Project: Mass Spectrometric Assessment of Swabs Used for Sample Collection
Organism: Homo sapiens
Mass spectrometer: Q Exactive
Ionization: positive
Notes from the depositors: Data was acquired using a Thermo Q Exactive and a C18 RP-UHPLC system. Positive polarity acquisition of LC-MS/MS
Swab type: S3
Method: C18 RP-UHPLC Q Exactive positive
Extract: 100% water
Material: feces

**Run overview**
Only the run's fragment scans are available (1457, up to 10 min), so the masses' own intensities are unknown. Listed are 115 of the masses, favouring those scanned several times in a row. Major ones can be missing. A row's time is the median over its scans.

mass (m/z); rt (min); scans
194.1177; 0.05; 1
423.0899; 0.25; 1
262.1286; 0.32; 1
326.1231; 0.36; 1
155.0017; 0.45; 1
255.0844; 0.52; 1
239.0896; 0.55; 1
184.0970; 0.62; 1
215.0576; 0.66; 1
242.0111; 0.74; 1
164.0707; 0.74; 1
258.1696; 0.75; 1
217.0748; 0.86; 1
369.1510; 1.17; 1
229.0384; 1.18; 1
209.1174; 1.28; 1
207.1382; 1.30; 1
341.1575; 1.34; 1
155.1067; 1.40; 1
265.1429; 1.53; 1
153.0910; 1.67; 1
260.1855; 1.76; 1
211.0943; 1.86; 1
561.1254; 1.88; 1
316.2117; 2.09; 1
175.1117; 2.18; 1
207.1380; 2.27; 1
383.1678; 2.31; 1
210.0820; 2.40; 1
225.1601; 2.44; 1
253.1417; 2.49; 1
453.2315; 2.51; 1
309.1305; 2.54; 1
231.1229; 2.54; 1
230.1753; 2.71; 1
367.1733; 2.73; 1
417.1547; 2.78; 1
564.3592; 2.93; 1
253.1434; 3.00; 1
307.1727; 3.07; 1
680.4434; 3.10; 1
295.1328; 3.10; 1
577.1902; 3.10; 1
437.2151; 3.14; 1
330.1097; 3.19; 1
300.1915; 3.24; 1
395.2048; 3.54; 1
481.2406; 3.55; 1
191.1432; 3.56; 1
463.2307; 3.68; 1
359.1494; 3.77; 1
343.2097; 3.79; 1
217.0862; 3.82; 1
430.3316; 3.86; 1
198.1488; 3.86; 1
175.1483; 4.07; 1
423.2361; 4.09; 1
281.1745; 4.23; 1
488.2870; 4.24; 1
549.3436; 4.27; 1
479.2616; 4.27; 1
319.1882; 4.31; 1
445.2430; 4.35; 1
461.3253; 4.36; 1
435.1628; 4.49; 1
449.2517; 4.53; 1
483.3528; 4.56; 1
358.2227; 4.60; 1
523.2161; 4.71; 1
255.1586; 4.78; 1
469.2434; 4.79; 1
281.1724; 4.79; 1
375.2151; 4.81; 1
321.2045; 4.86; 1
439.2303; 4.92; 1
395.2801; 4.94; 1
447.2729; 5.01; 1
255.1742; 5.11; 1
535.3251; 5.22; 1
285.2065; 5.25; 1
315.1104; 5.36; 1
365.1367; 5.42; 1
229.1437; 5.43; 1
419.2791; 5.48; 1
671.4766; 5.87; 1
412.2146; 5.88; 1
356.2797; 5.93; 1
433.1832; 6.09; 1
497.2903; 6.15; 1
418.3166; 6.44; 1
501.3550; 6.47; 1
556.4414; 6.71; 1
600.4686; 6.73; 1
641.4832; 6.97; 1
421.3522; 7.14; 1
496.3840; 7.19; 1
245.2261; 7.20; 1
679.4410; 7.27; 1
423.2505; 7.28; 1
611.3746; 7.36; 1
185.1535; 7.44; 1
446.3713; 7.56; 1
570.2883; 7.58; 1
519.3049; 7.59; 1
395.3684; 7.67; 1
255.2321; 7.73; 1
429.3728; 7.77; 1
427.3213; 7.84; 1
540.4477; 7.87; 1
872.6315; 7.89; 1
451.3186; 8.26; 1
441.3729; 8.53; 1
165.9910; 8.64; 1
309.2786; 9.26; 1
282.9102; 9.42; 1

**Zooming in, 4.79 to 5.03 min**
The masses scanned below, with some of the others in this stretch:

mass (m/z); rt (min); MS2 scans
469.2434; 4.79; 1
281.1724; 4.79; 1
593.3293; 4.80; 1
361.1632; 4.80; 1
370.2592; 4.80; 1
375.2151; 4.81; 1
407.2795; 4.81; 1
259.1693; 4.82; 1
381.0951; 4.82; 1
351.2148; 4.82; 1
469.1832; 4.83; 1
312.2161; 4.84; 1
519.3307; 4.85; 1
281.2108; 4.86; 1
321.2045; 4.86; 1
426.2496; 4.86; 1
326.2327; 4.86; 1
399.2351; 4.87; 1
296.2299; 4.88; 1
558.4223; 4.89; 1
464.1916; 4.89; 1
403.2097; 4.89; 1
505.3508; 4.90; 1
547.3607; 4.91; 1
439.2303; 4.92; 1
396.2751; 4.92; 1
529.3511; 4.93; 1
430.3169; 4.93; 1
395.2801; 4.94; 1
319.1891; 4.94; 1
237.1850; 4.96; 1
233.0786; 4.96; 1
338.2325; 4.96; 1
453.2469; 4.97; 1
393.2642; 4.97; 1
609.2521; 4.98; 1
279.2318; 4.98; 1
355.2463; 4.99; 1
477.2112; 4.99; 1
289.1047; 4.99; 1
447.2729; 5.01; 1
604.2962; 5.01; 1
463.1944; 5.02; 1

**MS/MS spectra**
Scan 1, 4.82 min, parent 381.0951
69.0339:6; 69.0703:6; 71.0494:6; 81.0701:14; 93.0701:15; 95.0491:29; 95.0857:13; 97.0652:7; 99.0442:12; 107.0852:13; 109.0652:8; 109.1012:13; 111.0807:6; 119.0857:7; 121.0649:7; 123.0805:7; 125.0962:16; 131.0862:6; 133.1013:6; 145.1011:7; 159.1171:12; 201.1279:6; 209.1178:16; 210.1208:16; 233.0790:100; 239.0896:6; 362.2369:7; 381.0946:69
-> Ranked ion formulas (unconfirmed): C14H22O10P+, score 0.31. By mass alone: 159.1171 C12H15+, 145.1011 C11H13+, 133.1013 C10H13+, 131.0862 C10H11+, 125.0962 C8H13O+, 123.0805 C8H11O+, 121.0649 C8H9O+, 119.0857 C9H11+, 111.0807 C7H11O+, 109.1012 C8H13+, 109.0652 C7H9O+, 107.0852 C8H11+, 99.0442 C5H7O2+, 97.0652 C6H9O+, 95.0857 C7H11+, 95.0491 C6H7O+, 93.0701 C7H9+, 81.0701 C6H9+, 71.0494 C4H7O+, 69.0703 C5H9+, 69.0339 C4H5O+.

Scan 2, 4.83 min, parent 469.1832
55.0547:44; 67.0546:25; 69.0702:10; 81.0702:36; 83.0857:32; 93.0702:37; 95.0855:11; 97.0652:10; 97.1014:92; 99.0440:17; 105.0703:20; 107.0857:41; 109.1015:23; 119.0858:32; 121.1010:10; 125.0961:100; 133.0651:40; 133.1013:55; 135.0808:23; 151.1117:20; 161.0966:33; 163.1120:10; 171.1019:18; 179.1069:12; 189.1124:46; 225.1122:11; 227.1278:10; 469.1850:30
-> Best ion formula, uncertain: C24H30NaO8+. This scan alone may not settle the call. (p = 0.82).
Annotated peaks:
  469.1850 C24H30NaO8+ (precursor)
  227.1278 C12H19O4+
  225.1122 C12H17O4+
  189.1124 C9H17O4+
  179.1069 C11H15O2+
  171.1019 C9H15O3+
  163.1120 C11H15O+
  161.0966 C11H13O+
  151.1117 C10H15O+
  135.0808 C9H11O+
  133.1013 C10H13+
  133.0651 C9H9O+
  125.0961 C8H13O+
  121.1010 C9H13+
  119.0858 C9H11+
  109.1015 C8H13+
  107.0857 C8H11+
  105.0703 C8H9+
  99.0440 C5H7O2+
  97.1014 C7H13+
  97.0652 C6H9O+
  95.0855 C7H11+
  93.0702 C7H9+
  83.0857 C6H11+
  81.0702 C6H9+
  69.0702 C5H9+
  67.0546 C5H7+
  55.0547 C4H7+

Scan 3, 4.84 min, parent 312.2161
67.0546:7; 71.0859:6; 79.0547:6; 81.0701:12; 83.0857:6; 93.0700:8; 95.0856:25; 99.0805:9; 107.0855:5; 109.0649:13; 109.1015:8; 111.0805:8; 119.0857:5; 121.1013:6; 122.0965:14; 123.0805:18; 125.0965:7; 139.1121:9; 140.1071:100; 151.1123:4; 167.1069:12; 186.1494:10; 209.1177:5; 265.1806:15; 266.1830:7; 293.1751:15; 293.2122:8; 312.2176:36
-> Best ion formula, uncertain: C17H30NO4+. (p = 0.61).
Annotated peaks:
  312.2176 C17H30NO4+ (precursor)
  265.1806 C16H25O3+ (loss of CH5NO)
  209.1177 C12H17O3+
  186.1494 C10H20NO2+
  167.1069 C10H15O2+
  151.1123 C10H15O+
  140.1071 C8H14NO+
  139.1121 C9H15O+
  125.0965 C8H13O+
  123.0805 C8H11O+
  122.0965 C8H12N+
  121.1013 C9H13+
  119.0857 C9H11+
  111.0805 C7H11O+
  109.1015 C8H13+
  109.0649 C7H9O+
  107.0855 C8H11+
  99.0805 C6H11O+
  95.0856 C7H11+
  93.0700 C7H9+
  83.0857 C6H11+
  81.0701 C6H9+
  79.0547 C6H7+
  71.0859 C5H11+
  67.0546 C5H7+

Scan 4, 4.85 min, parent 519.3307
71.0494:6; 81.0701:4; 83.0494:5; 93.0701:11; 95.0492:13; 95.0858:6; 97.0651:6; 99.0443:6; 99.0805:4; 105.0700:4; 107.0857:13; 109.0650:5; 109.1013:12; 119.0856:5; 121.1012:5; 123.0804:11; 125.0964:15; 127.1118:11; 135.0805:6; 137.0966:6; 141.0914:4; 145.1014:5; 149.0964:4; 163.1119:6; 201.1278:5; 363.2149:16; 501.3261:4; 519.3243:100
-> By mass alone: 163.1119 C11H15O+, 149.0964 C10H13O+, 145.1014 C11H13+, 141.0914 C8H13O2+, 137.0966 C9H13O+, 135.0805 C9H11O+, 127.1118 C8H15O+, 125.0964 C8H13O+, 123.0804 C8H11O+, 121.1012 C9H13+, 119.0856 C9H11+, 109.1013 C8H13+, 109.0650 C7H9O+, 107.0857 C8H11+, 105.0700 C8H9+, 99.0805 C6H11O+, 99.0443 C5H7O2+, 97.0651 C6H9O+, 95.0858 C7H11+, 95.0492 C6H7O+, 93.0701 C7H9+, 83.0494 C5H7O+, 81.0701 C6H9+, 71.0494 C4H7O+.

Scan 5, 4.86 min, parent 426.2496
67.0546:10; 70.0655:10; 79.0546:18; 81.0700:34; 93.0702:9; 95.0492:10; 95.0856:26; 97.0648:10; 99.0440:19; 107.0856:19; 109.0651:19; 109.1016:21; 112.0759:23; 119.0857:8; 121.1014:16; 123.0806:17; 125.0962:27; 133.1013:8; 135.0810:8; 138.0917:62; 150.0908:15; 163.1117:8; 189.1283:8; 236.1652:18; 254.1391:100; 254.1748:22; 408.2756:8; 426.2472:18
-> Ranked ion formulas (unconfirmed): C22H36NO7+, score 0.56. If C22H36NO7+: peaks explained: 254.1748 C14H24NO3+, 254.1391 C13H20NO4+, 236.1652 C14H22NO2+, 189.1283 C13H17O+, 163.1117 C11H15O+, 150.0908 C9H12NO+, 135.0810 C9H11O+, 133.1013 C10H13+, 125.0962 C8H13O+, 123.0806 C8H11O+, 121.1014 C9H13+, 119.0857 C9H11+, 109.1016 C8H13+, 109.0651 C7H9O+, 107.0856 C8H11+, 99.0440 C5H7O2+, 97.0648 C6H9O+, 95.0856 C7H11+, 95.0492 C6H7O+, 93.0702 C7H9+, 81.0700 C6H9+, 79.0546 C6H7+, 67.0546 C5H7+.

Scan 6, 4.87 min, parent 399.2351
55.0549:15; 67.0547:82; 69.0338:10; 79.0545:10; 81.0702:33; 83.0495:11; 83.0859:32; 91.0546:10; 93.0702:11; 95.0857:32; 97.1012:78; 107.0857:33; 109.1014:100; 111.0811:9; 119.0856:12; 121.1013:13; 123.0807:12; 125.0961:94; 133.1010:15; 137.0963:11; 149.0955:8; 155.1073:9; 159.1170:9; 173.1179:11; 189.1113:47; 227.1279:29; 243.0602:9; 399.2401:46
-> Ranked ion formulas (unconfirmed): C19H36NaO7+, score 0.26. By mass alone: 173.1179 C9H17O3+, 159.1170 C12H15+, 155.1073 C9H15O2+, 137.0963 C9H13O+, 133.1010 C10H13+, 125.0961 C8H13O+, 123.0807 C8H11O+, 121.1013 C9H13+, 119.0856 C9H11+, 111.0811 C7H11O+, 109.1014 C8H13+, 107.0857 C8H11+, 97.1012 C7H13+, 95.0857 C7H11+, 93.0702 C7H9+, 91.0546 C7H7+, 83.0859 C6H11+, 83.0495 C5H7O+, 81.0702 C6H9+, 79.0545 C6H7+, 69.0338 C4H5O+, 67.0547 C5H7+, 55.0549 C4H7+.

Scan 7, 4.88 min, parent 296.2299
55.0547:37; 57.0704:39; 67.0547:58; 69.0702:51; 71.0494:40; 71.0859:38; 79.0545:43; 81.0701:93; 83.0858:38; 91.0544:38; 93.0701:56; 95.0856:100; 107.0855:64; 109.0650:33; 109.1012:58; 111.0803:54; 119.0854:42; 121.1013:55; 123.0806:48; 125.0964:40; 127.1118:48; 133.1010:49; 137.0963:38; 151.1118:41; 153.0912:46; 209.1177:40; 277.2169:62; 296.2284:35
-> Likely formula C18H30O3 ([M+H]+, ion C18H31O3+). The selected precursor is its M+1 isotope peak. (p = 0.81)

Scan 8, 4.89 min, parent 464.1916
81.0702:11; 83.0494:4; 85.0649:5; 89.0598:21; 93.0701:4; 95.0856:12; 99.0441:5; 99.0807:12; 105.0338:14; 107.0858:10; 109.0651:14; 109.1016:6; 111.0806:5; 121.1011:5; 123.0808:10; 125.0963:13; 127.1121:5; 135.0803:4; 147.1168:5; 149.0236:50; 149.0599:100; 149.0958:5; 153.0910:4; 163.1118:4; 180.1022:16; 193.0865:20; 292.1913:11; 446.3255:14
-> Likely formula C23H26O9 ([M+NH4]+, ion C23H30NO9+). (p = 0.74).
Annotated peaks:
  292.1913 C17H26NO3+
  193.0865 C11H13O3+
  180.1022 C10H14NO2+
  163.1118 C11H15O+
  153.0910 C9H13O2+
  149.0958 C10H13O+
  149.0599 C9H9O2+
  149.0236 C8H5O3+
  147.1168 C11H15+
  135.0803 C9H11O+
  127.1121 C8H15O+
  125.0963 C8H13O+
  123.0808 C8H11O+
  121.1011 C9H13+
  111.0806 C7H11O+
  109.1016 C8H13+
  109.0651 C7H9O+
  107.0858 C8H11+
  105.0338 C7H5O+
  99.0807 C6H11O+
  99.0441 C5H7O2+
  95.0856 C7H11+
  93.0701 C7H9+
  89.0598 C4H9O2+
  85.0649 C5H9O+
  83.0494 C5H7O+
  81.0702 C6H9+

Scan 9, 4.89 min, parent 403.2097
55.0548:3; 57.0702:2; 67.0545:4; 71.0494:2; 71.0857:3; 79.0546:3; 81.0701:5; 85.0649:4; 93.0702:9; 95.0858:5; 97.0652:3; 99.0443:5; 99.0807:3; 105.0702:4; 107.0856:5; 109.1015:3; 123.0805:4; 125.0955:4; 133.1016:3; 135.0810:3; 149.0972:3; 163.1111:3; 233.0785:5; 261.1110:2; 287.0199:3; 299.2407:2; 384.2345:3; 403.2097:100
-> Best ion formula, uncertain: C21H32NaO6+. (p = 0.59).
Annotated peaks:
  403.2097 C21H32NaO6+ (precursor)
  261.1110 C13H18NaO4+
  233.0785 C11H14NaO4+
  163.1111 C11H15O+
  149.0972 C10H13O+
  135.0810 C9H11O+
  133.1016 C10H13+
  125.0955 C8H13O+
  123.0805 C8H11O+
  109.1015 C8H13+
  107.0856 C8H11+
  105.0702 C8H9+
  99.0807 C6H11O+
  99.0443 C5H7O2+
  97.0652 C6H9O+
  95.0858 C7H11+
  93.0702 C7H9+
  85.0649 C5H9O+
  81.0701 C6H9+
  79.0546 C6H7+
  71.0857 C5H11+
  71.0494 C4H7O+
  67.0545 C5H7+
  57.0702 C4H9+
  55.0548 C4H7+

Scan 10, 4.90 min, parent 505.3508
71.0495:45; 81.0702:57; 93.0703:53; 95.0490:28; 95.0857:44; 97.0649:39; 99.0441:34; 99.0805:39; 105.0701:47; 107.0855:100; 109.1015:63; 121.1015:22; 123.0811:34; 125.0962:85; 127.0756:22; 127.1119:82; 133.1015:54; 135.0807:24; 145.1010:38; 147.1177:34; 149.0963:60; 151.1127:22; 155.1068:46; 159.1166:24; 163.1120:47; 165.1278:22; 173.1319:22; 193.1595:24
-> Likely formula C30H48O6 ([M+H]+, ion C30H49O6+). This scan alone may not settle the call. (p = 0.84).
Annotated peaks:
  193.1595 C13H21O+
  173.1319 C13H17+
  165.1278 C11H17O+
  163.1120 C11H15O+
  159.1166 C12H15+
  155.1068 C9H15O2+
  151.1127 C10H15O+
  149.0963 C10H13O+
  147.1177 C11H15+
  145.1010 C11H13+
  135.0807 C9H11O+
  133.1015 C10H13+
  127.1119 C8H15O+
  127.0756 C7H11O2+
  125.0962 C8H13O+
  123.0811 C8H11O+
  121.1015 C9H13+
  109.1015 C8H13+
  107.0855 C8H11+
  105.0701 C8H9+
  99.0805 C6H11O+
  99.0441 C5H7O2+
  97.0649 C6H9O+
  95.0857 C7H11+
  95.0490 C6H7O+
  93.0703 C7H9+
  81.0702 C6H9+
  71.0495 C4H7O+

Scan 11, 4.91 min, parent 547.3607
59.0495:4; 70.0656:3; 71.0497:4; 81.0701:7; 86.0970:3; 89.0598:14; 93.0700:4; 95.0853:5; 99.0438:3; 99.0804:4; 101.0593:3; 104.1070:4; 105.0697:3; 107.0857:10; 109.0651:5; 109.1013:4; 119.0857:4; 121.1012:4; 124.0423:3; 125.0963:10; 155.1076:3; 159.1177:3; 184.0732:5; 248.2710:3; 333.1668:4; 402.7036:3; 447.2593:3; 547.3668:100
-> By mass alone: 159.1177 C12H15+, 125.0963 C8H13O+, 121.1012 C9H13+, 119.0857 C9H11+, 109.1013 C8H13+, 109.0651 C7H9O+, 107.0857 C8H11+, 105.0697 C8H9+, 104.1070 C5H14NO+, 99.0804 C6H11O+, 95.0853 C7H11+, 93.0700 C7H9+, 89.0598 C4H9O2+, 86.0970 C5H12N+, 81.0701 C6H9+, 71.0497 C4H7O+, 70.0656 C4H8N+, 59.0495 C3H7O+.

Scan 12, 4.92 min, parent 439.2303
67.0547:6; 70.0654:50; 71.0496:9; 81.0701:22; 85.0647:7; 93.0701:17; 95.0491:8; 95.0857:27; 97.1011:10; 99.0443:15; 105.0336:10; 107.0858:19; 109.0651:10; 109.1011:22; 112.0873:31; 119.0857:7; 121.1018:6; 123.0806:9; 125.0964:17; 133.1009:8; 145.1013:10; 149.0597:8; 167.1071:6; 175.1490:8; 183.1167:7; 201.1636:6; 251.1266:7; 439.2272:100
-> Ranked ion formulas (unconfirmed): C19H31N6O6+, score 0.30. By mass alone: 167.1071 C10H15O2+, 145.1013 C11H13+, 133.1009 C10H13+, 125.0964 C8H13O+, 123.0806 C8H11O+, 121.1018 C9H13+, 119.0857 C9H11+, 112.0873 C5H10N3+, 109.1011 C8H13+, 109.0651 C7H9O+, 107.0858 C8H11+, 99.0443 C5H7O2+, 97.1011 C7H13+, 95.0857 C7H11+, 95.0491 C6H7O+, 93.0701 C7H9+, 85.0647 C5H9O+, 81.0701 C6H9+, 71.0496 C4H7O+, 70.0654 C4H8N+, 67.0547 C5H7+.

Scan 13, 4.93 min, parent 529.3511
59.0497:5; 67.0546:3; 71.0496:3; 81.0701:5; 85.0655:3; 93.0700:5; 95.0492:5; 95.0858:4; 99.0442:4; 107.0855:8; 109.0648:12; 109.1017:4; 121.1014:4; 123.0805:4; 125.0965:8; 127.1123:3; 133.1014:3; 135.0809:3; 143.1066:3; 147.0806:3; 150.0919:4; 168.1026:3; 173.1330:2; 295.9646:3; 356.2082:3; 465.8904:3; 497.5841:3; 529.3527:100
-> By mass alone: 173.1330 C13H17+, 168.1026 C9H14NO2+, 150.0919 C9H12NO+, 143.1066 C8H15O2+, 135.0809 C9H11O+, 133.1014 C10H13+, 127.1123 C8H15O+, 125.0965 C8H13O+, 123.0805 C8H11O+, 121.1014 C9H13+, 109.1017 C8H13+, 109.0648 C7H9O+, 107.0855 C8H11+, 99.0442 C5H7O2+, 95.0858 C7H11+, 95.0492 C6H7O+, 93.0700 C7H9+, 85.0655 C5H9O+, 81.0701 C6H9+, 71.0496 C4H7O+, 67.0546 C5H7+, 59.0497 C3H7O+.

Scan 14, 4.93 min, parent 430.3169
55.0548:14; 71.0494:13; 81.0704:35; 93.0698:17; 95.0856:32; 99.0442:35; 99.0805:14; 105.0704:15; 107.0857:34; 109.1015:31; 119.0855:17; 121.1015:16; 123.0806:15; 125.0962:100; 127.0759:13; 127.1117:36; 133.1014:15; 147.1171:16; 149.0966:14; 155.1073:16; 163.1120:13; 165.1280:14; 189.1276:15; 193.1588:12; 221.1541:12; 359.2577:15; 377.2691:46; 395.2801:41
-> Likely formula C23H40O6 ([M+NH4]+, ion C23H44NO6+). (p = 0.87).
Annotated peaks:
  395.2801 C23H39O5+ (loss of H2O + NH3)
  377.2691 C23H37O4+ (loss of 2 H2O + NH3)
  359.2577 C23H35O3+
  221.1541 C14H21O2+
  193.1588 C13H21O+
  189.1276 C13H17O+
  165.1280 C11H17O+
  163.1120 C11H15O+
  155.1073 C9H15O2+
  149.0966 C10H13O+
  147.1171 C11H15+
  133.1014 C10H13+
  127.1117 C8H15O+
  127.0759 C7H11O2+
  125.0962 C8H13O+
  123.0806 C8H11O+
  121.1015 C9H13+
  119.0855 C9H11+
  109.1015 C8H13+
  107.0857 C8H11+
  105.0704 C8H9+
  99.0805 C6H11O+
  99.0442 C5H7O2+
  95.0856 C7H11+
  93.0698 C7H9+
  81.0704 C6H9+
  71.0494 C4H7O+
  55.0548 C4H7+

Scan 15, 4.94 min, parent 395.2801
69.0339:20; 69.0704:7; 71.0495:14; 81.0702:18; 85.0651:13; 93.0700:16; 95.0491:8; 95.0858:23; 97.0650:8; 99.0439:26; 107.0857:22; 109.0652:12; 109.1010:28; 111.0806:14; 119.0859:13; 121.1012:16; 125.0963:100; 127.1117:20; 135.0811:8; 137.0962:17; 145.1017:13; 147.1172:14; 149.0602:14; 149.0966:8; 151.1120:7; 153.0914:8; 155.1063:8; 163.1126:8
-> Comes out with scan 14, and the two masses fit one molecule, C23H40O6, as [M+NH4]+ there and [M+H-H2O]+ here. So this ion is probably C23H39O5+.
Annotated peaks:
  163.1126 C11H15O+
  155.1063 C9H15O2+
  153.0914 C9H13O2+
  151.1120 C10H15O+
  149.0966 C10H13O+
  149.0602 C9H9O2+
  147.1172 C11H15+
  145.1017 C11H13+
  137.0962 C9H13O+
  135.0811 C9H11O+
  127.1117 C8H15O+
  125.0963 C8H13O+
  121.1012 C9H13+
  119.0859 C9H11+
  111.0806 C7H11O+
  109.1010 C8H13+
  109.0652 C7H9O+
  107.0857 C8H11+
  99.0439 C5H7O2+
  97.0650 C6H9O+
  95.0858 C7H11+
  95.0491 C6H7O+
  93.0700 C7H9+
  85.0651 C5H9O+
  81.0702 C6H9+
  71.0495 C4H7O+
  69.0704 C5H9+
  69.0339 C4H5O+

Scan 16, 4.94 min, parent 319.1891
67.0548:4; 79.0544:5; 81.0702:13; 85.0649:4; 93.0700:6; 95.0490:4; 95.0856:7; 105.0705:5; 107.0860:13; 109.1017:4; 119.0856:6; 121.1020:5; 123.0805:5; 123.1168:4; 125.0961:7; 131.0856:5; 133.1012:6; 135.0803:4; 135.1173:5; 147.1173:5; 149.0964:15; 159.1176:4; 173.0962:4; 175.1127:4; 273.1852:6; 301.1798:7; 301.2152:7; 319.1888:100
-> Likely formula C17H28O4 ([M+Na]+, ion C17H28NaO4+). (p = 0.74).
Annotated peaks:
  319.1888 C17H28NaO4+ (precursor)
  175.1127 C12H15O+
  173.0962 C12H13O+
  159.1176 C12H15+
  149.0964 C10H13O+
  147.1173 C11H15+
  135.1173 C10H15+
  135.0803 C9H11O+
  133.1012 C10H13+
  131.0856 C10H11+
  125.0961 C8H13O+
  123.1168 C9H15+
  123.0805 C8H11O+
  121.1020 C9H13+
  119.0856 C9H11+
  109.1017 C8H13+
  107.0860 C8H11+
  105.0705 C8H9+
  95.0856 C7H11+
  95.0490 C6H7O+
  93.0700 C7H9+
  85.0649 C5H9O+
  81.0702 C6H9+
  79.0544 C6H7+
  67.0548 C5H7+

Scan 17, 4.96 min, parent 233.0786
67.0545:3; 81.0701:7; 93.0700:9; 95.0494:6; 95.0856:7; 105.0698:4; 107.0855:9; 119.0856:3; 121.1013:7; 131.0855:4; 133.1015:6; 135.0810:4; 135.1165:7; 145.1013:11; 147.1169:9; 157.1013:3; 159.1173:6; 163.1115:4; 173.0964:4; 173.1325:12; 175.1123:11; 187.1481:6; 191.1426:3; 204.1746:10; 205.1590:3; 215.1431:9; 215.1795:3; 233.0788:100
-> Best ion formula, uncertain: C11H14NaO4+. (p = 0.59).
Annotated peaks:
  233.0788 C11H14NaO4+ (precursor)
  135.0810 C9H11O+ (loss of C2H3NaO3)
  131.0855 C10H11+
  121.1013 C9H13+
  119.0856 C9H11+
  107.0855 C8H11+
  105.0698 C8H9+
  95.0856 C7H11+
  95.0494 C6H7O+
  93.0700 C7H9+
  81.0701 C6H9+
  67.0545 C5H7+

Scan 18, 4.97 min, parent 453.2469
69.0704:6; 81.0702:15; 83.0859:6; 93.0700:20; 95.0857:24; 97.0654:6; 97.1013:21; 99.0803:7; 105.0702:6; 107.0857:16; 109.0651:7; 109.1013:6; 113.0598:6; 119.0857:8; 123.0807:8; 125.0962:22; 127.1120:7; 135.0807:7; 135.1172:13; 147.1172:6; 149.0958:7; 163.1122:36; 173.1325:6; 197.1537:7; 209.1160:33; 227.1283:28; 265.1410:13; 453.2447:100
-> Best ion formula, uncertain: C22H38NaO8+. Another ion of the same compound would help confirm this. (p = 0.90).
Annotated peaks:
  453.2447 C22H38NaO8+ (precursor)
  265.1410 C13H22NaO4+
  227.1283 C12H19O4+
  209.1160 C10H18NaO3+
  197.1537 C12H21O2+
  173.1325 C13H17+
  163.1122 C11H15O+
  149.0958 C10H13O+
  147.1172 C11H15+
  135.1172 C10H15+
  135.0807 C9H11O+
  127.1120 C8H15O+
  125.0962 C8H13O+
  123.0807 C8H11O+
  119.0857 C9H11+
  113.0598 C6H9O2+
  109.1013 C8H13+
  109.0651 C7H9O+
  107.0857 C8H11+
  105.0702 C8H9+
  99.0803 C6H11O+
  97.1013 C7H13+
  97.0654 C6H9O+
  95.0857 C7H11+
  93.0700 C7H9+
  83.0859 C6H11+
  81.0702 C6H9+
  69.0704 C5H9+

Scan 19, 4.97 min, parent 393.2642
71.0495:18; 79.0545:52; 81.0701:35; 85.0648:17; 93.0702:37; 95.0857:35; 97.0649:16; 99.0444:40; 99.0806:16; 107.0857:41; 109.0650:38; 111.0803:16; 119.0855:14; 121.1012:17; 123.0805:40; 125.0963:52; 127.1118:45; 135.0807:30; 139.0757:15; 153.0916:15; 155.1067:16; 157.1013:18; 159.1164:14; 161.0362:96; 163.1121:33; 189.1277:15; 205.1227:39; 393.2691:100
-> By mass alone: 163.1121 C11H15O+, 159.1164 C12H15+, 157.1013 C12H13+, 155.1067 C9H15O2+, 153.0916 C9H13O2+, 139.0757 C8H11O2+, 135.0807 C9H11O+, 127.1118 C8H15O+, 125.0963 C8H13O+, 123.0805 C8H11O+, 121.1012 C9H13+, 119.0855 C9H11+, 111.0803 C7H11O+, 109.0650 C7H9O+, 107.0857 C8H11+, 99.0806 C6H11O+, 99.0444 C5H7O2+, 97.0649 C6H9O+, 95.0857 C7H11+, 93.0702 C7H9+, 85.0648 C5H9O+, 81.0701 C6H9+, 79.0545 C6H7+, 71.0495 C4H7O+.

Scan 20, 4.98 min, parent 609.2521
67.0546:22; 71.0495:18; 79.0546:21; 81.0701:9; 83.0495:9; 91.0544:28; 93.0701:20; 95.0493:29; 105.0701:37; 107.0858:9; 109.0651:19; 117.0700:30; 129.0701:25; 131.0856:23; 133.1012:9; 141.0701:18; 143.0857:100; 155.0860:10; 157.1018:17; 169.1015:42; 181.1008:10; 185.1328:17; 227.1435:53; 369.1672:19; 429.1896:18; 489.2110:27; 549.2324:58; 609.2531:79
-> Likely formula C28H42O13 ([M+Na]+, ion C28H42NaO13+). (p = 0.84).
Annotated peaks:
  609.2531 C28H42NaO13+ (precursor)
  549.2324 C26H38NaO11+ (loss of C2H4O2)
  429.1896 C22H30NaO7+
  369.1672 C20H26NaO5+
  227.1435 C16H19O+
  185.1328 C14H17+
  181.1008 C14H13+
  169.1015 C13H13+
  157.1018 C12H13+
  155.0860 C12H11+
  143.0857 C11H11+
  141.0701 C11H9+
  133.1012 C10H13+
  131.0856 C10H11+
  129.0701 C10H9+
  117.0700 C9H9+
  109.0651 C7H9O+
  107.0858 C8H11+
  105.0701 C8H9+
  95.0493 C6H7O+
  93.0701 C7H9+
  91.0544 C7H7+
  83.0495 C5H7O+
  81.0701 C6H9+
  79.0546 C6H7+
  71.0495 C4H7O+
  67.0546 C5H7+

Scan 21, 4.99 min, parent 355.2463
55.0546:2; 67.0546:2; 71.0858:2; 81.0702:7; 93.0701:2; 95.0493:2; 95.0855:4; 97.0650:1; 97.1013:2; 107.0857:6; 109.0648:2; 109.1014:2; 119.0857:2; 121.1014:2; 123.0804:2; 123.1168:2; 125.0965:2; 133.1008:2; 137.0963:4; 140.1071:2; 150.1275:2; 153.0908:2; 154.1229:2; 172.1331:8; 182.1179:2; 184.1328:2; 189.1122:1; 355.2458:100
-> By mass alone: 154.1229 C9H16NO+, 150.1275 C10H16N+, 140.1071 C8H14NO+, 137.0963 C9H13O+, 133.1008 C10H13+, 125.0965 C8H13O+, 123.1168 C9H15+, 123.0804 C8H11O+, 121.1014 C9H13+, 119.0857 C9H11+, 109.1014 C8H13+, 109.0648 C7H9O+, 107.0857 C8H11+, 97.1013 C7H13+, 97.0650 C6H9O+, 95.0855 C7H11+, 95.0493 C6H7O+, 93.0701 C7H9+, 81.0702 C6H9+, 71.0858 C5H11+, 67.0546 C5H7+, 55.0546 C4H7+.

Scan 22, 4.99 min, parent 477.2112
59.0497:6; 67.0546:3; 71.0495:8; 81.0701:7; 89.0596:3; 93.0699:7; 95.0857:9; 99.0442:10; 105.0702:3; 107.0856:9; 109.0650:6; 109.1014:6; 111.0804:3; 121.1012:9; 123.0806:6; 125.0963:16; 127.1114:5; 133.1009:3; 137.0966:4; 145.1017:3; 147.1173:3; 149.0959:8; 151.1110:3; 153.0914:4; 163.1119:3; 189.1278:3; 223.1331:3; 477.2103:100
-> Best ion formula, uncertain: C25H33O9+. The call may need more than this one scan. (p = 0.64).
Annotated peaks:
  477.2103 C25H33O9+ (precursor)
  223.1331 C13H19O3+
  189.1278 C13H17O+
  163.1119 C11H15O+
  153.0914 C9H13O2+
  151.1110 C10H15O+
  149.0959 C10H13O+
  147.1173 C11H15+
  145.1017 C11H13+
  137.0966 C9H13O+
  133.1009 C10H13+
  127.1114 C8H15O+
  125.0963 C8H13O+
  123.0806 C8H11O+
  121.1012 C9H13+
  111.0804 C7H11O+
  109.1014 C8H13+
  109.0650 C7H9O+
  107.0856 C8H11+
  105.0702 C8H9+
  99.0442 C5H7O2+
  95.0857 C7H11+
  93.0699 C7H9+
  89.0596 C4H9O2+
  81.0701 C6H9+
  71.0495 C4H7O+
  67.0546 C5H7+
  59.0497 C3H7O+

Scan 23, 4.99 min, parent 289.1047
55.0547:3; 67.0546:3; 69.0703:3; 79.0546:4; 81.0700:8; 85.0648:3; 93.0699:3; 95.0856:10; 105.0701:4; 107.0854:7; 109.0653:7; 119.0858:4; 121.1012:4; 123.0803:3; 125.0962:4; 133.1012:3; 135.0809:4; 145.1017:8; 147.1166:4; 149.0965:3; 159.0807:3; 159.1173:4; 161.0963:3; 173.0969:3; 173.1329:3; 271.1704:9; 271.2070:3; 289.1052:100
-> Likely formula C14H18O5 ([M+Na]+, ion C14H18NaO5+). (p = 0.84).
Annotated peaks:
  289.1052 C14H18NaO5+ (precursor)
  173.0969 C12H13O+
  161.0963 C11H13O+
  159.1173 C12H15+
  159.0807 C11H11O+
  149.0965 C10H13O+
  147.1166 C11H15+
  145.1017 C11H13+
  135.0809 C9H11O+
  133.1012 C10H13+
  125.0962 C8H13O+
  123.0803 C8H11O+
  121.1012 C9H13+
  119.0858 C9H11+
  109.0653 C7H9O+
  107.0854 C8H11+
  105.0701 C8H9+
  95.0856 C7H11+
  93.0699 C7H9+
  85.0648 C5H9O+
  81.0700 C6H9+
  79.0546 C6H7+
  69.0703 C5H9+
  67.0546 C5H7+
  55.0547 C4H7+

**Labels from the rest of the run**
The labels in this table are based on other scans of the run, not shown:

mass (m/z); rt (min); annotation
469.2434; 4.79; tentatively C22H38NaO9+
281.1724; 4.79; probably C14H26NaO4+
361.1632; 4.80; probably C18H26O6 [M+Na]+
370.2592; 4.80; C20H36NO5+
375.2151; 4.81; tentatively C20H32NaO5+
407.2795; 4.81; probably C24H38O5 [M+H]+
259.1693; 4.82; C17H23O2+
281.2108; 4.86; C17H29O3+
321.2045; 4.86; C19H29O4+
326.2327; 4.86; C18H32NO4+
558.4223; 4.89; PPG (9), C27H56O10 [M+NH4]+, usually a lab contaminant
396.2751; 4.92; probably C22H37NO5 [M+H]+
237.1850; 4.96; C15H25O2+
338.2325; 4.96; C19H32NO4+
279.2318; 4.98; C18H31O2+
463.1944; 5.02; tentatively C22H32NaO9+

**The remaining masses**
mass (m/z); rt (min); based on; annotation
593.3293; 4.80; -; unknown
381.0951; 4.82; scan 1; unknown
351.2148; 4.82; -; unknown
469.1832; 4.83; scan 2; tentatively C24H30NaO8+
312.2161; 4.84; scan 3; tentatively C17H30NO4+
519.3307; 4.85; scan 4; unknown
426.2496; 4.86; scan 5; unknown
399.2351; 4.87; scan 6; unknown
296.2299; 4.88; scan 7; perhaps an isotope peak of C18H31O3+
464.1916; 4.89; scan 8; probably C23H26O9 [M+NH4]+
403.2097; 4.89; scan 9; tentatively C21H32NaO6+
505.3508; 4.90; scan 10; probably C30H48O6 [M+H]+
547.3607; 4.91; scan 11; unknown
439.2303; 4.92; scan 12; unknown
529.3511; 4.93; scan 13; unknown
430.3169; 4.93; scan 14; probably C23H40O6 [M+NH4]+
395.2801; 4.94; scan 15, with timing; probably [M+H-H2O]+ of the molecule that gives 430.3169 (C23H40O6)
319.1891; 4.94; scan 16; probably C17H28O4 [M+Na]+
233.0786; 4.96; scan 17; tentatively C11H14NaO4+
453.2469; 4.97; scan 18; tentatively C22H38NaO8+
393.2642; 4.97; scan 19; unknown
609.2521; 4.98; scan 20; probably C28H42O13 [M+Na]+
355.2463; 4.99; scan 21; unknown
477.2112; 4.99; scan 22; tentatively C25H33O9+
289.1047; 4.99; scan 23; probably C14H18O5 [M+Na]+
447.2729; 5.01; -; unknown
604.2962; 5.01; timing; probably [M+NH4]+ of the molecule that gives 609.2521 (C28H42O13)

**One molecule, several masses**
- At 4.93 min, 2 masses probably come from one molecule, C23H40O6: 430.3169 [M+NH4]+ and 395.2801 [M+H-H2O]+.
- At 4.98 min, 2 masses probably come from one molecule, C28H42O13: 609.2521 [M+Na]+ and 604.2962 [M+NH4]+.